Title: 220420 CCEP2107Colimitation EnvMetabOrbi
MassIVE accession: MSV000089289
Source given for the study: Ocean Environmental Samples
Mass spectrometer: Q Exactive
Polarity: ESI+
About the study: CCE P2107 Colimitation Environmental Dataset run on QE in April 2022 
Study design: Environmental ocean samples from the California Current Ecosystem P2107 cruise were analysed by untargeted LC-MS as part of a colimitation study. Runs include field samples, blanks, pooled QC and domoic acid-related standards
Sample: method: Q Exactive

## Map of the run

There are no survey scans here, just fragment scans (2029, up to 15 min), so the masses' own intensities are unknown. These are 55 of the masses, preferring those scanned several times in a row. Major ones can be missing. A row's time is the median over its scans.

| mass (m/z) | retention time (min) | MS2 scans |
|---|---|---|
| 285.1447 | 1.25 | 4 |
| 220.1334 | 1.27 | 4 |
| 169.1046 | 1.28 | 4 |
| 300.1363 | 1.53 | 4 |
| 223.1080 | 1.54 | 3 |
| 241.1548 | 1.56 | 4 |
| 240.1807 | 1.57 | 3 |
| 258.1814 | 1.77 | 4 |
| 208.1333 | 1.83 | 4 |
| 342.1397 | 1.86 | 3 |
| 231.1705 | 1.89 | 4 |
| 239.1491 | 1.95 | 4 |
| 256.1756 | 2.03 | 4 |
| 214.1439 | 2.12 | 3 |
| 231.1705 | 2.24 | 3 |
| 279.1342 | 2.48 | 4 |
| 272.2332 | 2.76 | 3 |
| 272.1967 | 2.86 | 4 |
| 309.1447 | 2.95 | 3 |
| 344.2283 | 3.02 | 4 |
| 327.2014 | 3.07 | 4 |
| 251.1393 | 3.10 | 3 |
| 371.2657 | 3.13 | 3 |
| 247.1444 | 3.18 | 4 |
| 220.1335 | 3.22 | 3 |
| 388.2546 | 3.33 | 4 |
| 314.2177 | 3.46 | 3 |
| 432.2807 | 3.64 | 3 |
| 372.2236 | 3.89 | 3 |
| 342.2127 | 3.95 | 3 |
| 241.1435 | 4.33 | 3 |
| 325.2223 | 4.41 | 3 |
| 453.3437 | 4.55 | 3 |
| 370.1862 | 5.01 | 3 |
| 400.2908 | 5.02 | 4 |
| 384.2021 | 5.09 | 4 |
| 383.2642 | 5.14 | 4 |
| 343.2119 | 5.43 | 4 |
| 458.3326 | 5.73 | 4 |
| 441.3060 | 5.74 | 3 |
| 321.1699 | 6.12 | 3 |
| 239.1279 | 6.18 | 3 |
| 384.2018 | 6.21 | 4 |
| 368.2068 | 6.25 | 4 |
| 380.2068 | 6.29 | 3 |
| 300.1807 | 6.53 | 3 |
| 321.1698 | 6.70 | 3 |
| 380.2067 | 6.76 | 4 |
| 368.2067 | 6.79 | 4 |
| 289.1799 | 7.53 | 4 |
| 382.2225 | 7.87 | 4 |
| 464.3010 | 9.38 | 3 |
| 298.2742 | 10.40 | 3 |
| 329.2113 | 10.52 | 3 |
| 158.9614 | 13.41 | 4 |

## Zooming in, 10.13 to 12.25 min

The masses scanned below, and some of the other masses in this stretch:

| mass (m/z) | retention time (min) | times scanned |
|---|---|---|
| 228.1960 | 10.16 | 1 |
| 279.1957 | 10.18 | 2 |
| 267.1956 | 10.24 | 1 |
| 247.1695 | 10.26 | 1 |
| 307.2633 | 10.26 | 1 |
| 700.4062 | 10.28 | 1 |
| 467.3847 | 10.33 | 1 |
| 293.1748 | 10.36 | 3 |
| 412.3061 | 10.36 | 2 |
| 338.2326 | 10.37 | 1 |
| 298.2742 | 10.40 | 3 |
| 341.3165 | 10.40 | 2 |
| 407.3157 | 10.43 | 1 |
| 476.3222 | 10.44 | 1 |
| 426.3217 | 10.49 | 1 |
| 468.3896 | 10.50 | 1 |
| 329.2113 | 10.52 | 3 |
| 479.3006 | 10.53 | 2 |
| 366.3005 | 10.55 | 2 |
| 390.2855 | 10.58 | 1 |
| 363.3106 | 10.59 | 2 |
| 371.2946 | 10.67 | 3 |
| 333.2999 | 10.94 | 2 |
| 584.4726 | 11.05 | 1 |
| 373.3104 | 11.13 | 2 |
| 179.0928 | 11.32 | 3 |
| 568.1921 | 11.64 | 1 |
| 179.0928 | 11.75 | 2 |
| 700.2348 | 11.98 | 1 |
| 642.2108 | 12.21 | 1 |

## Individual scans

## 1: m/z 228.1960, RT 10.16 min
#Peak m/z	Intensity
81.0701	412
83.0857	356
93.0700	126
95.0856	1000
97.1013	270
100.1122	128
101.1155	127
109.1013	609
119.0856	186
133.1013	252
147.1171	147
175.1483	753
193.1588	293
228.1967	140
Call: Ion formula C13H26NO2+; adduct and structure open. Likely class: Fatty Acyls.
Annotated peaks: m/z 81.0701 C6H9+; m/z 83.0857 C6H11+; m/z 93.0700 C7H9+; m/z 95.0856 C7H11+; m/z 97.1013 C7H13+; m/z 100.1122 C6H14N+; m/z 109.1013 C8H13+; m/z 119.0856 C9H11+; m/z 147.1171 C11H15+; m/z 175.1483 C13H19+ (loss of 2 H2O + NH3); m/z 193.1588 C13H21O+ (loss of H2O + NH3); m/z 228.1967 precursor

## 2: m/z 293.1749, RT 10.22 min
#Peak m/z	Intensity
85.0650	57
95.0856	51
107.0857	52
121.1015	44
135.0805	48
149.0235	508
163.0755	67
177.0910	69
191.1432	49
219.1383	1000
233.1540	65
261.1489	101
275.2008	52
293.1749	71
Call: Ion formula C17H25O4+; adduct and structure open.
Annotated peaks: m/z 85.0650 C5H9O+; m/z 95.0856 C7H11+; m/z 107.0857 C8H11+; m/z 135.0805 C9H11O+; m/z 149.0235 C8H5O3+; m/z 163.0755 C10H11O2+; m/z 177.0910 C11H13O2+; m/z 191.1432 C13H19O+; m/z 219.1383 C14H19O2+ (loss of C3H6O2); m/z 233.1540 C15H21O2+ (loss of C2H4O2); m/z 261.1489 C16H21O3+ (loss of CH4O); m/z 293.1749 precursor

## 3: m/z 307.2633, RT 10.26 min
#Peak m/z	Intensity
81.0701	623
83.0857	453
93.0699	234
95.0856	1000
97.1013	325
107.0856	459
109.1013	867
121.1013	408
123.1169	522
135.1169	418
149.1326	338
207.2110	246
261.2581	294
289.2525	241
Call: C20H35O2+; most likely C20H34O2 as [M+H]+. No structure assigned.
Annotated peaks: m/z 81.0701 C6H9+; m/z 83.0857 C6H11+; m/z 93.0699 C7H9+; m/z 95.0856 C7H11+; m/z 97.1013 C7H13+; m/z 107.0856 C8H11+; m/z 109.1013 C8H13+; m/z 123.1169 C9H15+; m/z 135.1169 C10H15+; m/z 149.1326 C11H17+; m/z 207.2110 C15H27+; m/z 261.2581 C19H33+ (loss of CH2O2); m/z 289.2525 C20H33O+ (loss of H2O)

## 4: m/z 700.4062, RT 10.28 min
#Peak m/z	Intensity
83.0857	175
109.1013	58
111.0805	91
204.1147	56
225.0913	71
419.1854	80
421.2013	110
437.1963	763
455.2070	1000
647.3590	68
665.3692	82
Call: C39H58NO10+; most likely C39H54O10 as [M+NH4]+. No structure assigned.
Annotated peaks: m/z 83.0857 C6H11+; m/z 109.1013 C8H13+; m/z 111.0805 C7H11O+; m/z 225.0913 C15H13O2+; m/z 421.2013 C26H29O5+; m/z 437.1963 C26H29O6+; m/z 455.2070 C26H31O7+; m/z 647.3590 C39H51O8+ (loss of 2 H2O + NH3); m/z 665.3692 C39H53O9+ (loss of H2O + NH3)

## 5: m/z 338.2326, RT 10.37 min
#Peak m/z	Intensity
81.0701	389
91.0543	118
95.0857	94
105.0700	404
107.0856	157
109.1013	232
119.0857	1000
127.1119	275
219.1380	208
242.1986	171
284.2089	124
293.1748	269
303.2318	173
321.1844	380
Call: Ion formula C19H32NO4+; adduct and structure open.
Annotated peaks: m/z 81.0701 C6H9+; m/z 91.0543 C7H7+; m/z 95.0857 C7H11+; m/z 105.0700 C8H9+; m/z 107.0856 C8H11+; m/z 109.1013 C8H13+; m/z 119.0857 C9H11+; m/z 127.1119 C8H15O+; m/z 219.1380 C14H19O2+; m/z 293.1748 C17H25O4+ (loss of C2H7N)

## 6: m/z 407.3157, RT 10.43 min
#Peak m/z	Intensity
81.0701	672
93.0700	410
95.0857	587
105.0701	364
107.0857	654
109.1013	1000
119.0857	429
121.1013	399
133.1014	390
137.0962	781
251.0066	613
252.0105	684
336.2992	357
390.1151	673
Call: C25H43O4+; most likely C25H42O4 as [M+H]+. No structure assigned.
Annotated peaks: m/z 81.0701 C6H9+; m/z 93.0700 C7H9+; m/z 95.0857 C7H11+; m/z 105.0701 C8H9+; m/z 107.0857 C8H11+; m/z 109.1013 C8H13+; m/z 119.0857 C9H11+; m/z 137.0962 C9H13O+

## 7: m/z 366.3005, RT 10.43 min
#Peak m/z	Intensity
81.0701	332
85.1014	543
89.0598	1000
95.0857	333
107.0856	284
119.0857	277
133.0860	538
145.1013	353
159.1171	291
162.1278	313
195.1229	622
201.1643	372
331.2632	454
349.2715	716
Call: Ion formula C22H40NO3+; adduct and structure open.
Annotated peaks: m/z 81.0701 C6H9+; m/z 85.1014 C6H13+; m/z 95.0857 C7H11+; m/z 107.0856 C8H11+; m/z 119.0857 C9H11+; m/z 159.1171 C12H15+; m/z 162.1278 C11H16N+; m/z 201.1643 C15H21+; m/z 331.2632 C22H35O2+ (loss of H2O + NH3)

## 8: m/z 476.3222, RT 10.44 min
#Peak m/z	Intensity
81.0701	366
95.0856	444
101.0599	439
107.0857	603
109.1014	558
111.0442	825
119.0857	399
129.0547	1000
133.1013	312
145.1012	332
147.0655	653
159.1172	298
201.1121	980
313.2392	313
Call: [M+NH4]+ of C24H42O8; a weak lead is 6-[12-(5-carboxypentanoyloxy)dodecoxy]-6-oxohexanoic acid, O=C(O)CCCCC(=O)OCCCCCCCCCCCCOC(=O)CCCCC(=O)O or something close to it.
Annotated peaks: m/z 81.0701 C6H9+; m/z 95.0856 C7H11+; m/z 101.0599 C5H9O2+; m/z 107.0857 C8H11+; m/z 109.1014 C8H13+; m/z 111.0442 C6H7O2+; m/z 119.0857 C9H11+; m/z 129.0547 C6H9O3+; m/z 147.0655 C6H11O4+; m/z 159.1172 C12H15+; m/z 201.1121 C10H17O4+

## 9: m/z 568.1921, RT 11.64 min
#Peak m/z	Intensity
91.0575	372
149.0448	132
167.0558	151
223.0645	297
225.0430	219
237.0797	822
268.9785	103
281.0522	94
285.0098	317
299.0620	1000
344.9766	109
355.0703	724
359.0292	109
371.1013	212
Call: Likely siloxane background ion.

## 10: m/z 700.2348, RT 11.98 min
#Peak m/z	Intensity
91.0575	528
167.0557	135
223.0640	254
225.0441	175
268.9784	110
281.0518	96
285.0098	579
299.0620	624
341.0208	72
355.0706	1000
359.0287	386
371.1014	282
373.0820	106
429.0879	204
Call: Likely siloxane background ion.

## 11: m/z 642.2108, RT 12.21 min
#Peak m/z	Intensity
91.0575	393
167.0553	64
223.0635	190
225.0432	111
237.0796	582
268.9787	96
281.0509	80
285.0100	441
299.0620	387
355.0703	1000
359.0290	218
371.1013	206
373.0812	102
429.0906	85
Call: Likely siloxane background ion.

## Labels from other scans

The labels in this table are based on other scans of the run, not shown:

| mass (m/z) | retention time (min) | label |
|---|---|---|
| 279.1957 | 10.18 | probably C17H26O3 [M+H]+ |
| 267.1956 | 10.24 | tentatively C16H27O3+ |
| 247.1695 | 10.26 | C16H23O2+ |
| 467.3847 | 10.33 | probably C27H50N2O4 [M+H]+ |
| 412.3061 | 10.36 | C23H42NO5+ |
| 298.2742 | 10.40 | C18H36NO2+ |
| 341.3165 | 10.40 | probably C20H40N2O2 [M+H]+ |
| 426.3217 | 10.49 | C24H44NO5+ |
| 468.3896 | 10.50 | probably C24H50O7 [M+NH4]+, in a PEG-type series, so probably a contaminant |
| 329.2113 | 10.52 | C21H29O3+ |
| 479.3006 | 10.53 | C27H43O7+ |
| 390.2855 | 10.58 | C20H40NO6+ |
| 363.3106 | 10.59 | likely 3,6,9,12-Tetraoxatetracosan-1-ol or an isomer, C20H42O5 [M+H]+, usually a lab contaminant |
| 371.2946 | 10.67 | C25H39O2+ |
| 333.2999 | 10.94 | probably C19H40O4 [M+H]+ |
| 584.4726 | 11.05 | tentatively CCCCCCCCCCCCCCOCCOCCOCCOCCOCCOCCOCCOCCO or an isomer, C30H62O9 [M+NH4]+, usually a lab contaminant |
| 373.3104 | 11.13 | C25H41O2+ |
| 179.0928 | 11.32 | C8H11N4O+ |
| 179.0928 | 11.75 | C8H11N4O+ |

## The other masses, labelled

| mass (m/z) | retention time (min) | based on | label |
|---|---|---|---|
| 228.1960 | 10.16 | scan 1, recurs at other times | C13H26NO2+ (perhaps background, or a peak's tail) |
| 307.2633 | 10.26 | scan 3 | probably C20H34O2 [M+H]+ |
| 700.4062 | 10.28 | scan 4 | probably C39H54O10 [M+NH4]+ |
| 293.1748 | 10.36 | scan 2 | C17H25O4+ |
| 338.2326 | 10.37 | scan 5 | C19H32NO4+ |
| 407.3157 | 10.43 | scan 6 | probably C25H42O4 [M+H]+ |
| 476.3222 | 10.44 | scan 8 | tentatively 6-[12-(5-carboxypentanoyloxy)dodecoxy]-6-oxohexanoic acid or an isomer, C24H42O8 [M+NH4]+, usually a lab contaminant |
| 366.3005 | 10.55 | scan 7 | C22H40NO3+ |
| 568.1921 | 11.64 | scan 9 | probably a siloxane background ion |
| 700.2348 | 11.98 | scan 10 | probably a siloxane background ion |
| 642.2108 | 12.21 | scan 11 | probably a siloxane background ion |